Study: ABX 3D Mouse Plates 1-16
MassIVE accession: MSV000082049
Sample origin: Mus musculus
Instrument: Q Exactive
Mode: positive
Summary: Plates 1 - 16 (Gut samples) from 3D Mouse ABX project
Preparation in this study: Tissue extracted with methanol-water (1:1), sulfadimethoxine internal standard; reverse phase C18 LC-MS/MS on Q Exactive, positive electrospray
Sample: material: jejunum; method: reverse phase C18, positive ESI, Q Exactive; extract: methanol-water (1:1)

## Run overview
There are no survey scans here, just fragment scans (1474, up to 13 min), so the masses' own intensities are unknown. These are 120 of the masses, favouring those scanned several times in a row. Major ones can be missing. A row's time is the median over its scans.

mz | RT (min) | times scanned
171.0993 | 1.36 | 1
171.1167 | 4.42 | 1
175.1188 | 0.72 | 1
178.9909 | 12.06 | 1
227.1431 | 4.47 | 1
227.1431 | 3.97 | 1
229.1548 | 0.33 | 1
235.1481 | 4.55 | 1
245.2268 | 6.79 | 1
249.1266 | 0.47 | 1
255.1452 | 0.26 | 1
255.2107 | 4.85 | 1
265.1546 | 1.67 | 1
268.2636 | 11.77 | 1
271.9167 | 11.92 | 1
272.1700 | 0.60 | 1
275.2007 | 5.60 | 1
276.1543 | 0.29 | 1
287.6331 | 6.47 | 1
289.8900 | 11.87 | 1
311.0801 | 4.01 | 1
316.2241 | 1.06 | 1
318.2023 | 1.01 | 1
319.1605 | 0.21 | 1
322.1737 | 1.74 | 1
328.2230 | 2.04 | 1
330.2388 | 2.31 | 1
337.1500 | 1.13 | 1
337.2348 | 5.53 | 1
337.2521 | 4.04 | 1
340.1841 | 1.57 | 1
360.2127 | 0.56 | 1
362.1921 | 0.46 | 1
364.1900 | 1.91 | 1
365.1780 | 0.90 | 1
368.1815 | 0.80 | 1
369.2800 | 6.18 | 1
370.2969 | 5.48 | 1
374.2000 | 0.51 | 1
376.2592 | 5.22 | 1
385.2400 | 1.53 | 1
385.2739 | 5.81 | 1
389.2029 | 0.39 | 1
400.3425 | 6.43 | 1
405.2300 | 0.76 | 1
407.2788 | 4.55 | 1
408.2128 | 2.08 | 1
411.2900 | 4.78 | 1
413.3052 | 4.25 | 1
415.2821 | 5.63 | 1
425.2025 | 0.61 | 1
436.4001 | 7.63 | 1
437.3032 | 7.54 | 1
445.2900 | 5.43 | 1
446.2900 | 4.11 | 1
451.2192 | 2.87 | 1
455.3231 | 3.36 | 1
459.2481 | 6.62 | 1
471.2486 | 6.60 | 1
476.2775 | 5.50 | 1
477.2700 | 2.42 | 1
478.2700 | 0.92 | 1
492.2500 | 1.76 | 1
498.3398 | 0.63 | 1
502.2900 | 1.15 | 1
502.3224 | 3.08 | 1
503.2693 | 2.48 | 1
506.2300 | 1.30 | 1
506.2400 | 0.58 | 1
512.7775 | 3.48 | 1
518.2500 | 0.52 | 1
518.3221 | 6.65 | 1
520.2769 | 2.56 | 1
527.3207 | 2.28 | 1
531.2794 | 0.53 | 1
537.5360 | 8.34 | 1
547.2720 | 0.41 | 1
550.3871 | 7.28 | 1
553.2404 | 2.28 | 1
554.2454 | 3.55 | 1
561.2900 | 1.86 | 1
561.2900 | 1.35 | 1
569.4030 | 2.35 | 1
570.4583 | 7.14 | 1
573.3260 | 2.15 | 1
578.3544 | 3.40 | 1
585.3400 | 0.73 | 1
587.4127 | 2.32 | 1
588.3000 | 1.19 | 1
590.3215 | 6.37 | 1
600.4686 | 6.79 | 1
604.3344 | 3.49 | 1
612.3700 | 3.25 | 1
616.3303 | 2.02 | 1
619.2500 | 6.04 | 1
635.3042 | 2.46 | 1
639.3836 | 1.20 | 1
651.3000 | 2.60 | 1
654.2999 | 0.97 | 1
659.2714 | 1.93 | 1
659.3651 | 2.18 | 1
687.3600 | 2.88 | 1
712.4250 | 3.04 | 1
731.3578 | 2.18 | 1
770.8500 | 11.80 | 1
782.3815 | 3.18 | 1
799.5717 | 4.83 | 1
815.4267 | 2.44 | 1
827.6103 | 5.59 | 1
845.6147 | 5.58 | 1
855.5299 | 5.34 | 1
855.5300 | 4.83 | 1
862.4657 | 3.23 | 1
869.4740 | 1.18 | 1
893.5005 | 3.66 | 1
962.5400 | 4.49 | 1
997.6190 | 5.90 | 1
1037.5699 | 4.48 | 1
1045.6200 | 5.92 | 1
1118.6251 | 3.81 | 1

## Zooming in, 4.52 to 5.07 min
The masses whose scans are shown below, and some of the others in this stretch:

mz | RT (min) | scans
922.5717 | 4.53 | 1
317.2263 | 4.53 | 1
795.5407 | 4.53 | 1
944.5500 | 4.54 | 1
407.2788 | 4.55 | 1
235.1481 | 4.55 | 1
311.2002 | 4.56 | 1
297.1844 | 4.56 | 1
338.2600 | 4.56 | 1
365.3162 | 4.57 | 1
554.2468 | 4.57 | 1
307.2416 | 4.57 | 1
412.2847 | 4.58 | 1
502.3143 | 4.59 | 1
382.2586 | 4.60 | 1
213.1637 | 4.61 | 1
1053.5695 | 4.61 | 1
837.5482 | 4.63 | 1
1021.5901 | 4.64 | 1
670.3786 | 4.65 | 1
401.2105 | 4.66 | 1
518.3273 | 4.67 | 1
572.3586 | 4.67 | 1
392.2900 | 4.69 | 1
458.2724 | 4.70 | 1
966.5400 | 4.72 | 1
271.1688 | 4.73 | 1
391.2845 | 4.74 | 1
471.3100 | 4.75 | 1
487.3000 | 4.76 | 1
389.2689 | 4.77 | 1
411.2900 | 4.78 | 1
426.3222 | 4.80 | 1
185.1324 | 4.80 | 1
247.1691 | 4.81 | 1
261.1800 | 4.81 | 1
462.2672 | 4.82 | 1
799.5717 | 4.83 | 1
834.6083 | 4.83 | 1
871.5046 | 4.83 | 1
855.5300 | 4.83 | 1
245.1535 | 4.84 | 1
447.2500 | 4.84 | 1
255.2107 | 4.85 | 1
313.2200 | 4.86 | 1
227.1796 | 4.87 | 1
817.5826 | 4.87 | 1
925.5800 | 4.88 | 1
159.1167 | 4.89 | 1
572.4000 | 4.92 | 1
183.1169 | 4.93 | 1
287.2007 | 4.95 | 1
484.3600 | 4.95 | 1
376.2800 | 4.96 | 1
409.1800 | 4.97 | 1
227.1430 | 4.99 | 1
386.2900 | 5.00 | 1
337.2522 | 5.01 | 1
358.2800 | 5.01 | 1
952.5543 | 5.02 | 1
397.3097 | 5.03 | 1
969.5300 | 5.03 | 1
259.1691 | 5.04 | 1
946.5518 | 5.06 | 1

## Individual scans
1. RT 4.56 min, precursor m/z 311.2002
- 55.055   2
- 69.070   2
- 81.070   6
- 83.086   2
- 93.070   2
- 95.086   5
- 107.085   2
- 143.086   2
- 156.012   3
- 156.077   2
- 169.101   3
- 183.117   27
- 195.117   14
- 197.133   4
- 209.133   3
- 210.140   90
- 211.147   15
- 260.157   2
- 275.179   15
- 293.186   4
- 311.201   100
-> Tentative composition C21H27O2+. Confidence 0.77.
Peak formulas, by exact mass: 311.201 = C21H27O2+ (precursor); 275.179 = C21H23+ loss of 2 H2O; 210.140 = C16H18+•; 195.117 = C15H15+; 183.117 = C14H15+; 95.086 = C7H11+; 81.070 = C6H9+

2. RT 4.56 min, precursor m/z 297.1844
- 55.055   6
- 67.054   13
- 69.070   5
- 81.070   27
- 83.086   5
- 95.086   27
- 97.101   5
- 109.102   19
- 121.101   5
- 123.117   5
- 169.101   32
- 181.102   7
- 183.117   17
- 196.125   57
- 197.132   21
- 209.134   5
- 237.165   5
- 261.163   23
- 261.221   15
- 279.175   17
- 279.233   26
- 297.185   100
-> The ion is C20H25O2+. Confidence 0.98.
Peak formulas, by exact mass: 297.185 = C20H25O2+ (precursor); 279.175 = C20H23O+ loss of H2O; 261.163 = C20H21+ loss of 2 H2O; 197.132 = C15H17+; 196.125 = C15H16+•; 183.117 = C14H15+; 181.102 = C14H13+; 169.101 = C13H13+; 123.117 = C9H15+; 121.101 = C9H13+; 109.102 = C8H13+; 97.101 = C7H13+; 95.086 = C7H11+; 83.086 = C6H11+; 81.070 = C6H9+; 69.070 = C5H9+; 67.054 = C5H7+; 55.055 = C4H7+

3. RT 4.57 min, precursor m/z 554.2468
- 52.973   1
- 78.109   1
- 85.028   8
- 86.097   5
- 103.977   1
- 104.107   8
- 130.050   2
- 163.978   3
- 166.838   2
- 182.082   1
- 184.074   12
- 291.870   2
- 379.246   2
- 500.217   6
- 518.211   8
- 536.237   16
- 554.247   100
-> Losses from the precursor: H2O to 536.237, 3 H2O to 500.217. Low-mass fragments fit 130.050 C5H8NO3+, 104.107 C5H14NO+, 86.097 C5H12N+, 85.028 C4H5O2+. Possible markers: 104.107 (choline).

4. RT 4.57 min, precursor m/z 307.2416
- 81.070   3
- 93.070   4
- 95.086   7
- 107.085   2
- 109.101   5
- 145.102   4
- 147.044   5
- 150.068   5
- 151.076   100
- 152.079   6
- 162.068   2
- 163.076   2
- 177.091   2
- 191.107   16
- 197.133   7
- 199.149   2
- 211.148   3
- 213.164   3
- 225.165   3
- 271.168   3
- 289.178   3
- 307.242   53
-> Tentative composition C23H31+. This ion alone may not settle the call. Some main peaks are unassigned, so the spectrum may be mixed.

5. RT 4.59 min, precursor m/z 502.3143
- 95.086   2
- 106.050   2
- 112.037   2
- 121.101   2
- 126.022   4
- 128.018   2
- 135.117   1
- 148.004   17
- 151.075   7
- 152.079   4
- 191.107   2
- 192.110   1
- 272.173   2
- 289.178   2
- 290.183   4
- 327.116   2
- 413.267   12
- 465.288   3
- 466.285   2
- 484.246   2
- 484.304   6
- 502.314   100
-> The ion is C27H45NNaO6+. Confidence 0.94.
Possible structures for C27H45NO6 [M+Na]+ (probability): CCNC(=O)OC1CCC2(C)C(C1)CC(O)C1C2CC(O)C2(C)C(C(C)CCC(=O)O)CCC12: 0.07; Ala-CA, CC(NC(=O)CCC(C)C1CCC2C3C(O)CC4CC(O)CCC4(C)C3CC(O)C12C)C(=O)O: 0.06; CNCC(=O)OC1CCC2(C)C(C1)CC(O)C1C2CC(O)C2(C)C(C(C)CCC(=O)O)CCC12: 0.06; CC(CCC(=O)NCCC(=O)O)C1CCC2C3C(O)CC4CC(O)CCC4(C)C3CC(O)C12C: 0.04; other: 0.77
Peak formulas, by exact mass: 502.314 = C27H45NNaO6+ (precursor); 484.304 = C27H43NNaO5+ loss of H2O; 413.267 = C24H38NaO4+ loss of C3H7NO2; 289.178 = C16H26NaO3+; 191.107 = C12H15O2+; 151.075 = C9H11O2+; 135.117 = C10H15+; 121.101 = C9H13+; 112.037 = C3H7NNaO2+; 106.050 = C3H8NO3+; 95.086 = C7H11+

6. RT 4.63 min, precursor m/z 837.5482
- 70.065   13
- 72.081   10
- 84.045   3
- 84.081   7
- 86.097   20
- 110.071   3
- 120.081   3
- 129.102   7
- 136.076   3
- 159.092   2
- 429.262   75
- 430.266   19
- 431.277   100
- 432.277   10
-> Low-mass fragments fit 86.097 C5H12N+, 84.081 C5H10N+, 72.081 C4H10N+, 70.065 C4H8N+. Possible markers: 86.097 (leucine or isoleucine immonium).

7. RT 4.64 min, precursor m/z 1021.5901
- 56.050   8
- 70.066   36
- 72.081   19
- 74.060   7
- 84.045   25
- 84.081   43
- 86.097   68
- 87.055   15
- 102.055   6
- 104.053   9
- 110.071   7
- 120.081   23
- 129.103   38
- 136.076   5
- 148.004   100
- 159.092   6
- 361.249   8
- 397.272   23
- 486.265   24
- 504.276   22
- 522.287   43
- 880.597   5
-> Low-mass fragments fit 159.092 C10H11N2+, 136.076 C8H10NO+, 120.081 C8H10N+, 110.071 C5H8N3+, 102.055 C4H8NO2+, 87.055 C3H7N2O+, 86.097 C5H12N+, 84.081 C5H10N+, 84.045 C4H6NO+, 74.060 C3H8NO+, 72.081 C4H10N+, 70.066 C4H8N+, 56.050 C3H6N+. Possible markers: 120.081 (phenylalanine immonium), 86.097 (leucine or isoleucine immonium), 84.081 (lysine or pipecolate immonium).

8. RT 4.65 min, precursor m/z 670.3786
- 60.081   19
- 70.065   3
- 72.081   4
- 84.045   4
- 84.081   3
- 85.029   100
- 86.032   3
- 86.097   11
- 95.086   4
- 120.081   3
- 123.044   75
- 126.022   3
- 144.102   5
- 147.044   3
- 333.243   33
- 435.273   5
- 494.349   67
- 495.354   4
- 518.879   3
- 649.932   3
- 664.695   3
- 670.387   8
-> C34H56NO12+; most likely C34H55NO12 as [M+H]+. No structure assigned. Confidence 0.93.
Possible structures for C34H55NO12 [M+H]+ (probability): C[N+](C)(C)CC(CC(=O)[O-])OC(=O)CCCCCCCCCCCCCCc1cc(O)cc(OC2OC(C(=O)O)C(O)C(O)C2O)c1 (in silico): 0.22; other: 0.78
Peak formulas, by exact mass: 670.387 = C34H56NO12+ (precursor); 494.349 = C28H48NO6+; 435.273 = C25H39O6+; 333.243 = C21H33O3+; 144.102 = C7H14NO2+; 123.044 = C7H7O2+; 86.097 = C5H12N+; 85.029 = C4H5O2+; 84.045 = C4H6NO+; 72.081 = C4H10N+; 60.081 = C3H10N+

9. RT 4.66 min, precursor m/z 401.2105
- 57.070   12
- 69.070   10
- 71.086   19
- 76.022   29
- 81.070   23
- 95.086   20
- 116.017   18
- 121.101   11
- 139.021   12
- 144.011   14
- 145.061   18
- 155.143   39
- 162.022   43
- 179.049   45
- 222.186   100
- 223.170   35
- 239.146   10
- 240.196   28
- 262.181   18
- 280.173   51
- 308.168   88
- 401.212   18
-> C19H33N2O5S+; most likely C19H32N2O5S as [M+H]+. No structure assigned. Confidence 0.76. Class: Carboxylic acids and derivatives. This scan alone may not settle the call.
Peak formulas, by exact mass: 401.212 = C19H33N2O5S+ (precursor); 308.168 = C17H26NO2S+ loss of C2H7NO3; 280.173 = C16H26NOS+; 262.181 = C16H24NO2+; 240.196 = C14H26NO2+; 239.146 = C14H23OS+; 223.170 = C14H23O2+; 222.186 = C14H24NO+; 162.022 = C5H8NO3S+; 155.143 = C10H19O+; 145.061 = C5H9N2O3+; 144.011 = C5H6NO2S+; 139.021 = C7H7OS+; 121.101 = C9H13+; 116.017 = C4H6NOS+; 95.086 = C7H11+; 81.070 = C6H9+; 76.022 = C2H6NS+; 71.086 = C5H11+; 69.070 = C5H9+; 57.070 = C4H9+

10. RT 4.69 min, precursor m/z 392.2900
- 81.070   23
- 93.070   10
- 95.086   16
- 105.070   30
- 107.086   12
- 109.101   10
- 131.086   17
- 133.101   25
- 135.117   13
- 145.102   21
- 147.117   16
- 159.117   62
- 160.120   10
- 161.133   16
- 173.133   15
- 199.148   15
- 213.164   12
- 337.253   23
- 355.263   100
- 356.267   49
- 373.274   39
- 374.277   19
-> Low-mass fragments fit 173.133 C13H17+, 161.133 C12H17+, 159.117 C12H15+, 147.117 C11H15+, 145.102 C11H13+, 135.117 C10H15+, 133.101 C10H13+, 131.086 C10H11+, 109.101 C8H13+, 107.086 C8H11+, 105.070 C8H9+, 95.086 C7H11+, 93.070 C7H9+, 81.070 C6H9+.

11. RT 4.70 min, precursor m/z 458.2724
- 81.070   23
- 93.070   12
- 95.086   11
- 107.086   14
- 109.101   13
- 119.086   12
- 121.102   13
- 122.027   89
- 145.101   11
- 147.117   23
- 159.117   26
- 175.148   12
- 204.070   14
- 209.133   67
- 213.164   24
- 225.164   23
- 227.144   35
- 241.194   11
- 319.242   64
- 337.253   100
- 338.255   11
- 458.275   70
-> Tentative composition C27H40NO3S+. Confidence 0.54.
Peak formulas, by exact mass: 458.275 = C27H40NO3S+ (precursor); 337.253 = C24H33O+; 319.242 = C24H31+; 227.144 = C16H19O+; 225.164 = C17H21+; 213.164 = C16H21+; 209.133 = C16H17+; 204.070 = C8H14NO3S+; 175.148 = C13H19+; 159.117 = C12H15+; 147.117 = C11H15+; 145.101 = C11H13+; 122.027 = C3H8NO2S+; 121.102 = C9H13+; 119.086 = C9H11+; 109.101 = C8H13+; 107.086 = C8H11+; 95.086 = C7H11+; 93.070 = C7H9+; 81.070 = C6H9+

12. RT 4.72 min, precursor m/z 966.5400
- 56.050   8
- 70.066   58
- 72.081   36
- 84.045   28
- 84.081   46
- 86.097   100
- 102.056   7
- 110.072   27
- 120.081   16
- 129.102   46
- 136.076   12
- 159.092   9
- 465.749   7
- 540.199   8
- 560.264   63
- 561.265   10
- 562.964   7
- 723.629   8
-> Low-mass fragments fit 159.092 C10H11N2+, 136.076 C8H10NO+, 120.081 C8H10N+, 110.072 C5H8N3+, 102.056 C4H8NO2+, 86.097 C5H12N+, 84.081 C5H10N+, 84.045 C4H6NO+, 72.081 C4H10N+, 70.066 C4H8N+, 56.050 C3H6N+. Possible markers: 120.081 (phenylalanine immonium), 110.072 (histidine immonium), 86.097 (leucine or isoleucine immonium).

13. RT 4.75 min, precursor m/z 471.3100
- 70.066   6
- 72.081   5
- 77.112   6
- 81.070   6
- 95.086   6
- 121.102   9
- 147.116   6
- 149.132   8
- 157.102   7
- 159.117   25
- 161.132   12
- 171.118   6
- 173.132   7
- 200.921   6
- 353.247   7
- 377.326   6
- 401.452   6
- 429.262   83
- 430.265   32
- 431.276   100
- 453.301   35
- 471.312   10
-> Tentative composition C29H43O5+. This scan alone may not settle the call. Confidence 0.69.
Peak formulas, by exact mass: 471.312 = C29H43O5+ (precursor); 453.301 = C29H41O4+ loss of H2O; 429.262 = C26H37O5+ loss of C3H6; 353.247 = C24H33O2+; 173.132 = C13H17+; 171.118 = C13H15+; 161.132 = C12H17+; 159.117 = C12H15+; 157.102 = C12H13+; 149.132 = C11H17+; 147.116 = C11H15+; 121.102 = C9H13+; 95.086 = C7H11+; 81.070 = C6H9+

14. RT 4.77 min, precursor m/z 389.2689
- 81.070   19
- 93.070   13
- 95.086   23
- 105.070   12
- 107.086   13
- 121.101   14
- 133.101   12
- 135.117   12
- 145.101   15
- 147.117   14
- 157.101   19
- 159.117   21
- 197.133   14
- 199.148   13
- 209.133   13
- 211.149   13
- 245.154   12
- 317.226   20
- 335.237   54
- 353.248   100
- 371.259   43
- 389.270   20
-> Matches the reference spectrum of 3alpha,6beta,7beta,12alpha-Tetrahydroxy-5beta-cholan-24-oic Acid. Formula C24H40O6, ion [M+H-2H2O]+, structure CC(CCC(=O)O)C1CCC2C3C(O)C(O)C4CC(O)CCC4(C)C3CC(O)C12C.
Peak formulas, by exact mass: 389.270 = C24H37O4+ (precursor); 371.259 = C24H35O3+ loss of H2O; 353.248 = C24H33O2+ loss of 2 H2O; 335.237 = C24H31O+ loss of 3 H2O; 317.226 = C24H29+; 245.154 = C16H21O2+; 211.149 = C16H19+; 209.133 = C16H17+; 199.148 = C15H19+; 197.133 = C15H17+; 159.117 = C12H15+; 157.101 = C12H13+; 147.117 = C11H15+; 145.101 = C11H13+; 135.117 = C10H15+; 133.101 = C10H13+; 107.086 = C8H11+; 105.070 = C8H9+; 95.086 = C7H11+

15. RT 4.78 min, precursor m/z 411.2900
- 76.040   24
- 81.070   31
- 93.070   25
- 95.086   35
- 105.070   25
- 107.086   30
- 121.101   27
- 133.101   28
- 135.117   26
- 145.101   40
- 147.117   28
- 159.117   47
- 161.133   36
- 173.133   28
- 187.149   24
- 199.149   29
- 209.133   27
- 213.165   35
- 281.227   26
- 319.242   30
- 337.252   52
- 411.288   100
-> The ion is C27H39O3+. Confidence 1.00.
Peak formulas, by exact mass: 411.288 = C27H39O3+ (precursor); 337.252 = C24H33O+ loss of C3H6O2; 319.242 = C24H31+ loss of C3H8O3; 281.227 = C21H29+; 213.165 = C16H21+; 209.133 = C16H17+; 199.149 = C15H19+; 187.149 = C14H19+; 173.133 = C13H17+; 161.133 = C12H17+; 159.117 = C12H15+; 147.117 = C11H15+; 145.101 = C11H13+; 135.117 = C10H15+; 133.101 = C10H13+; 121.101 = C9H13+; 107.086 = C8H11+; 105.070 = C8H9+; 95.086 = C7H11+; 93.070 = C7H9+; 81.070 = C6H9+

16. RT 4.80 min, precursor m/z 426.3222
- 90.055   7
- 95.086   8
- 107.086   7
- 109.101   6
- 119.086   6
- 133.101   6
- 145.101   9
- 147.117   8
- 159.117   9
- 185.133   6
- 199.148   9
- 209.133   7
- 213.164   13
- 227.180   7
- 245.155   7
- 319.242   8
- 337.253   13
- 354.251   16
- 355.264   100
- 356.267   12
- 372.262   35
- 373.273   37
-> Likely cholic acid, CC(CCC(=O)O)C1CCC2C3C(O)CC4CC(O)CCC4(C)C3CC(O)C12C or a close isomer (C24H40O5, [M+NH4]+). Confidence 0.89.
Possible structures for C24H40O5 [M+NH4]+ (probability): cholic acid, CC(CCC(=O)O)C1CCC2C3C(O)CC4CC(O)CCC4(C)C3CC(O)C12C: 0.24; Muricholic acid, CC(CCC(=O)O)C1CCC2C3C(O)C(O)C4CC(O)CCC4(C)C3CCC12C: 0.10; CC(CCC(=O)O)C1CCC2C3C(O)CC4CC(O)CCC4(C)C3C(O)CC12C: 0.06; CC(CCC(=O)O)C1CC(O)C2C3CCC4CC(O)CCC4(C)C3C(O)CC12C: 0.05; CC(CCC(=O)O)C1C(O)CC2C3C(O)CC4CCCCC4(C)C3CC(O)C21C: 0.05; other: 0.50
Peak formulas, by exact mass: 373.273 = C24H37O3+ loss of 2 H2O + NH3; 355.264 = C24H35O2+; 337.253 = C24H33O+; 227.180 = C17H23+; 213.164 = C16H21+; 209.133 = C16H17+; 199.148 = C15H19+; 185.133 = C14H17+; 159.117 = C12H15+; 147.117 = C11H15+; 145.101 = C11H13+; 133.101 = C10H13+; 119.086 = C9H11+; 109.101 = C8H13+; 107.086 = C8H11+; 95.086 = C7H11+

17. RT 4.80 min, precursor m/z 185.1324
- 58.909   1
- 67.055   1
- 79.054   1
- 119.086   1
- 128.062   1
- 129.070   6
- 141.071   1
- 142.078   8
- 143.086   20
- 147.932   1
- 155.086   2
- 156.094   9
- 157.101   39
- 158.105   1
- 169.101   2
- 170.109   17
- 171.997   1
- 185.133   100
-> The ion is C14H17+. Confidence 1.00.
Peak formulas, by exact mass: 185.133 = C14H17+ (precursor); 170.109 = C13H14+•; 169.101 = C13H13+ loss of CH4; 157.101 = C12H13+ loss of C2H4; 156.094 = C12H12+•; 155.086 = C12H11+ loss of C2H6; 143.086 = C11H11+ loss of C3H6; 142.078 = C11H10+•; 129.070 = C10H9+ loss of C4H8

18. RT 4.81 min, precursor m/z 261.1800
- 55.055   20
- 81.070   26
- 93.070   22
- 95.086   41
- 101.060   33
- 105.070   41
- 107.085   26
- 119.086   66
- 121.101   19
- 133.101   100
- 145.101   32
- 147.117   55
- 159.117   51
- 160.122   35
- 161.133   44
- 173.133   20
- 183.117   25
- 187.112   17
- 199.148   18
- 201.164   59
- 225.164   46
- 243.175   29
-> Low-mass fragments fit 101.060 C5H9O2+, 95.086 C7H11+, 81.070 C6H9+, 55.055 C4H7+.

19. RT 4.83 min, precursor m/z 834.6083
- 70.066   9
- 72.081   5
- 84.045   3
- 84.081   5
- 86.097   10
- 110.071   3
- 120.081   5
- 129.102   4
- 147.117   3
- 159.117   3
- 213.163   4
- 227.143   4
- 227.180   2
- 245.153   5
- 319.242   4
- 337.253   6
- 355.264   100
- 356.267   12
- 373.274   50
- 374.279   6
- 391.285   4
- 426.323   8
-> Comes out with scan 16, and together they fit one molecule, C24H40O5, as [M+NH4]+ there and [2M+NH4]+ here. [2M+NH4]+ of C24H40O5. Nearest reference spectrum cholic acid, CC(CCC(=O)O)C1CCC2C3C(O)CC4CC(O)CCC4(C)C3CC(O)C12C; the fit is partial, so an isomer is as likely.
Peak formulas, by exact mass: 426.323 = C24H44NO5+; 391.285 = C24H39O4+; 373.274 = C24H37O3+; 355.264 = C24H35O2+; 337.253 = C24H33O+; 319.242 = C24H31+; 245.153 = C16H21O2+; 213.163 = C16H21+

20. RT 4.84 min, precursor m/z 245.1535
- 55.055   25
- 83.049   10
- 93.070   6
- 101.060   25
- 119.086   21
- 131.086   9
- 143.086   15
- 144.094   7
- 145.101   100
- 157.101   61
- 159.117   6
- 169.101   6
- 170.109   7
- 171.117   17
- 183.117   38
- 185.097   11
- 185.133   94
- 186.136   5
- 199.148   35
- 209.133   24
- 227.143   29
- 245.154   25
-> The ion is C16H21O2+. Confidence 0.99.
Peak formulas, by exact mass: 245.154 = C16H21O2+ (precursor); 227.143 = C16H19O+ loss of H2O; 209.133 = C16H17+ loss of 2 H2O; 199.148 = C15H19+ loss of CH2O2; 185.133 = C14H17+ loss of C2H4O2; 185.097 = C13H13O+ loss of C3H8O; 183.117 = C14H15+ loss of C2H6O2; 171.117 = C13H15+ loss of C3H6O2; 169.101 = C13H13+ loss of C3H8O2; 159.117 = C12H15+ loss of C4H6O2; 157.101 = C12H13+ loss of C4H8O2; 145.101 = C11H13+; 143.086 = C11H11+; 131.086 = C10H11+; 119.086 = C9H11+; 101.060 = C5H9O2+; 93.070 = C7H9+; 83.049 = C5H7O+; 55.055 = C4H7+

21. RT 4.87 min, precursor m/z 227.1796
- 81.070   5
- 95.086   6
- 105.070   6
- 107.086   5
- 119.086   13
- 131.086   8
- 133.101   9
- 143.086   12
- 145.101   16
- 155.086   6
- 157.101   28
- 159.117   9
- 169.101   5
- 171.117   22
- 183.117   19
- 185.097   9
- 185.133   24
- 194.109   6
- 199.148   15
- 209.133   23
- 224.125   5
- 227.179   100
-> The ion is C17H23+. Confidence 1.00.
Peak formulas, by exact mass: 227.179 = C17H23+ (precursor); 199.148 = C15H19+ loss of C2H4; 185.133 = C14H17+ loss of C3H6; 183.117 = C14H15+ loss of C3H8; 171.117 = C13H15+ loss of C4H8; 169.101 = C13H13+ loss of C4H10; 159.117 = C12H15+ loss of C5H8; 157.101 = C12H13+ loss of C5H10; 155.086 = C12H11+ loss of C5H12; 145.101 = C11H13+ loss of C6H10; 143.086 = C11H11+ loss of C6H12; 133.101 = C10H13+ loss of C7H10; 131.086 = C10H11+ loss of C7H12; 119.086 = C9H11+; 107.086 = C8H11+; 105.070 = C8H9+; 95.086 = C7H11+; 81.070 = C6H9+

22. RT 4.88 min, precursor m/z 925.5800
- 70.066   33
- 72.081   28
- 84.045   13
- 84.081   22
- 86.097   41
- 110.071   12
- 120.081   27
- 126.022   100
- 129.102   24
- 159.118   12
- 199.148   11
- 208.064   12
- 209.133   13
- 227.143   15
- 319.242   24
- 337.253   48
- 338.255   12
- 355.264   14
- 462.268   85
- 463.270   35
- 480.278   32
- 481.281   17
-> Low-mass fragments fit 159.118 C12H15+, 120.081 C8H10N+, 110.071 C5H8N3+, 86.097 C5H12N+, 84.081 C5H10N+, 84.045 C4H6NO+, 72.081 C4H10N+, 70.066 C4H8N+. Possible markers: 120.081 (phenylalanine immonium), 86.097 (leucine or isoleucine immonium), 84.081 (lysine or pipecolate immonium).

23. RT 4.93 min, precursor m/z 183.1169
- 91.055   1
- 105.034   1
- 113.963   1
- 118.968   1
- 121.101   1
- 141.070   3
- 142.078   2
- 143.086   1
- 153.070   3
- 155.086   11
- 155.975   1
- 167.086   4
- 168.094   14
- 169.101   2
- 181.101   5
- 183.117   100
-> The ion is C14H15+. Confidence 1.00.
Peak formulas, by exact mass: 183.117 = C14H15+ (precursor); 169.101 = C13H13+ loss of CH2; 168.094 = C13H12+•; 167.086 = C13H11+ loss of CH4; 155.086 = C12H11+ loss of C2H4; 153.070 = C12H9+ loss of C2H6; 143.086 = C11H11+ loss of C3H4; 142.078 = C11H10+•; 141.070 = C11H9+ loss of C3H6

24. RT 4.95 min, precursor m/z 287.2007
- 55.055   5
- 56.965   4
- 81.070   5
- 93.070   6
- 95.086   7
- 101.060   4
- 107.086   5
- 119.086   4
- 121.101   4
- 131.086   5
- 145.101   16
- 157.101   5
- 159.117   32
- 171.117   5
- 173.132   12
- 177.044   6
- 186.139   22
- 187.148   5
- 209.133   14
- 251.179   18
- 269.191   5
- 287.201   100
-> The ion is C19H27O2+. Confidence 0.98.
Peak formulas, by exact mass: 287.201 = C19H27O2+ (precursor); 269.191 = C19H25O+ loss of H2O; 251.179 = C19H23+ loss of 2 H2O; 209.133 = C16H17+; 187.148 = C14H19+; 173.132 = C13H17+; 171.117 = C13H15+; 159.117 = C12H15+; 157.101 = C12H13+; 145.101 = C11H13+; 131.086 = C10H11+; 121.101 = C9H13+; 119.086 = C9H11+; 107.086 = C8H11+; 101.060 = C5H9O2+; 95.086 = C7H11+; 93.070 = C7H9+; 81.070 = C6H9+; 55.055 = C4H7+

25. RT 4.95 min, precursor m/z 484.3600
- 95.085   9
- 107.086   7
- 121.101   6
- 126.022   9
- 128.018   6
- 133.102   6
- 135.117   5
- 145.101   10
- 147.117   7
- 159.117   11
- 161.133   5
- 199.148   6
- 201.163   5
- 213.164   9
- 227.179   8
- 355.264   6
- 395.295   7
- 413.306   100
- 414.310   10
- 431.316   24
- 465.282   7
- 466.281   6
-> Low-mass fragments fit 159.117 C12H15+, 147.117 C11H15+, 145.101 C11H13+, 135.117 C10H15+, 133.102 C10H13+, 121.101 C9H13+, 107.086 C8H11+, 95.085 C7H11+.

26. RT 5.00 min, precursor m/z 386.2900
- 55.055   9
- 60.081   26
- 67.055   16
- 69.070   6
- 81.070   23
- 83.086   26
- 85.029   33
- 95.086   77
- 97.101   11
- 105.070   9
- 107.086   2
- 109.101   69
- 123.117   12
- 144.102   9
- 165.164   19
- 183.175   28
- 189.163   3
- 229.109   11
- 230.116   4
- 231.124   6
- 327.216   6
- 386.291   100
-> [M+H]+ of CAR 14:1;O, C21H39NO5 (rule-based lipid annotation).
Peak formulas, by exact mass: 386.291 = C21H40NO5+ (precursor); 327.216 = C18H31O5+ loss of C3H9N; 231.124 = C11H19O5+; 183.175 = C12H23O+; 165.164 = C12H21+; 144.102 = C7H14NO2+; 123.117 = C9H15+; 109.101 = C8H13+; 105.070 = C8H9+; 97.101 = C7H13+; 95.086 = C7H11+; 85.029 = C4H5O2+; 83.086 = C6H11+; 81.070 = C6H9+; 69.070 = C5H9+; 67.055 = C5H7+; 60.081 = C3H10N+; 55.055 = C4H7+

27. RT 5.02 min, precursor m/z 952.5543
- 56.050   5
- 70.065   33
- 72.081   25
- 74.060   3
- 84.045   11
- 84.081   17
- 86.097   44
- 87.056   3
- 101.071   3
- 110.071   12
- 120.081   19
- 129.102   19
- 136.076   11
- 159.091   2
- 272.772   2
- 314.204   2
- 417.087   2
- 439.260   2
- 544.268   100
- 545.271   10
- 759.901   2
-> Low-mass fragments fit 136.076 C8H10NO+, 120.081 C8H10N+, 110.071 C5H8N3+, 86.097 C5H12N+, 84.081 C5H10N+, 84.045 C4H6NO+, 72.081 C4H10N+, 70.065 C4H8N+. Possible markers: 120.081 (phenylalanine immonium), 86.097 (leucine or isoleucine immonium), 84.081 (lysine or pipecolate immonium).

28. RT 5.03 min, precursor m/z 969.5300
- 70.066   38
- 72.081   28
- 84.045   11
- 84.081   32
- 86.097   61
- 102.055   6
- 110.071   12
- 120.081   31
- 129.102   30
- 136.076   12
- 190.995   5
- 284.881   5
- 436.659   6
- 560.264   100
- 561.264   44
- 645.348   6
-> Low-mass fragments fit 136.076 C8H10NO+, 120.081 C8H10N+, 110.071 C5H8N3+, 102.055 C4H8NO2+, 86.097 C5H12N+, 84.081 C5H10N+, 84.045 C4H6NO+, 72.081 C4H10N+, 70.066 C4H8N+. Possible markers: 120.081 (phenylalanine immonium), 86.097 (leucine or isoleucine immonium), 84.081 (lysine or pipecolate immonium).

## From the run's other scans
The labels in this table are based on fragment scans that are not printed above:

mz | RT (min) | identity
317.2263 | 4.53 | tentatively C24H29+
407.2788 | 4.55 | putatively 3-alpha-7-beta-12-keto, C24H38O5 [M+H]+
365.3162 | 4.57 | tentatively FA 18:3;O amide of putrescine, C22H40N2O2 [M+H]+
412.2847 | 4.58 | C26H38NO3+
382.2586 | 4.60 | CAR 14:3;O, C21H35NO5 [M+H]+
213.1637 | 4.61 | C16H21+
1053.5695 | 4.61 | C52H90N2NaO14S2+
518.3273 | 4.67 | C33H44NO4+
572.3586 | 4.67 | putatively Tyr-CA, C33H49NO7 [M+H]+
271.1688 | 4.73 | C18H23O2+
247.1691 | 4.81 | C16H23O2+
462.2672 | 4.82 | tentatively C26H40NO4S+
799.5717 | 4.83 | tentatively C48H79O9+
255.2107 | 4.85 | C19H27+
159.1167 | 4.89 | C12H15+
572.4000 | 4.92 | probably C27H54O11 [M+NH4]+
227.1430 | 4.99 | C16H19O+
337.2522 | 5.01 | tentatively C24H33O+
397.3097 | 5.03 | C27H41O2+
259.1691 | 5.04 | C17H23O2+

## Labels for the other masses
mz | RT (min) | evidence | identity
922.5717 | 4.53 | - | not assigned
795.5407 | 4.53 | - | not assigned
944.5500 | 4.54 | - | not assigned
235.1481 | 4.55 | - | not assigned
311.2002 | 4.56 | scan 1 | tentatively C21H27O2+
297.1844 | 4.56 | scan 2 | C20H25O2+
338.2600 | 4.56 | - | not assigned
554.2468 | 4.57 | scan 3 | not assigned
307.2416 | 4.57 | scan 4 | tentatively C23H31+ (the spectrum may be mixed)
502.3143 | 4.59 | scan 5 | C27H45NNaO6+
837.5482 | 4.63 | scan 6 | not assigned
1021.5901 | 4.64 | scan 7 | not assigned
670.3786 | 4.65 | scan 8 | probably C34H55NO12 [M+H]+
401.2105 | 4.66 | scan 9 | probably C19H32N2O5S [M+H]+
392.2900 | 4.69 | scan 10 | not assigned
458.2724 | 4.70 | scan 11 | tentatively C27H40NO3S+
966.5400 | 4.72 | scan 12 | not assigned
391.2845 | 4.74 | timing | probably [M+H-H2O]+ of the molecule that gives 426.3222 (likely cholic acid or an isomer)
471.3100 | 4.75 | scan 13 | tentatively C29H43O5+
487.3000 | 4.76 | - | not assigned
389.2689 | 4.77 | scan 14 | putatively 3alpha,6beta,7beta,12alpha-Tetrahydroxy-5beta-cholan-24-oic Acid, C24H40O6 [M+H-2H2O]+
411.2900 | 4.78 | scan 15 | C27H39O3+
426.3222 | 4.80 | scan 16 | likely cholic acid or an isomer, C24H40O5 [M+NH4]+
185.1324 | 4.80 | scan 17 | C14H17+
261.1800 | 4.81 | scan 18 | not assigned
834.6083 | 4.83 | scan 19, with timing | probably [2M+NH4]+ of the molecule that gives 426.3222 (likely cholic acid or an isomer)
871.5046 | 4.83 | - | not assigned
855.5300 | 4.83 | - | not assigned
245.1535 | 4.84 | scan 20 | C16H21O2+
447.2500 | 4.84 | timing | probably [M+K]+ of the molecule that gives 426.3222 (likely cholic acid or an isomer)
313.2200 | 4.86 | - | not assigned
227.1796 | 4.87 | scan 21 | C17H23+
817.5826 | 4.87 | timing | probably [2M+H]+ of the molecule that gives 426.3222 (likely cholic acid or an isomer)
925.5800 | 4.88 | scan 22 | not assigned
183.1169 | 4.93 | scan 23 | C14H15+
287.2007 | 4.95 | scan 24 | C19H27O2+
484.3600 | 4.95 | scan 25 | not assigned
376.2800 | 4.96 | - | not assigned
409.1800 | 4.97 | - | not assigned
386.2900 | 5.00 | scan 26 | CAR 14:1;O, C21H39NO5 [M+H]+
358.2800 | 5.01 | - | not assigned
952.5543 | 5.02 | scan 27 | not assigned
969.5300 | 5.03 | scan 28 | not assigned
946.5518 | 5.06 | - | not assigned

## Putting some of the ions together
- At 4.80 min, 5 masses probably come from one molecule, likely cholic acid or an isomer (C24H40O5): 426.3222 [M+NH4]+, 447.2500 [M+K]+, 391.2845 [M+H-H2O]+, 817.5826 [2M+H]+ and 834.6083 [2M+NH4]+.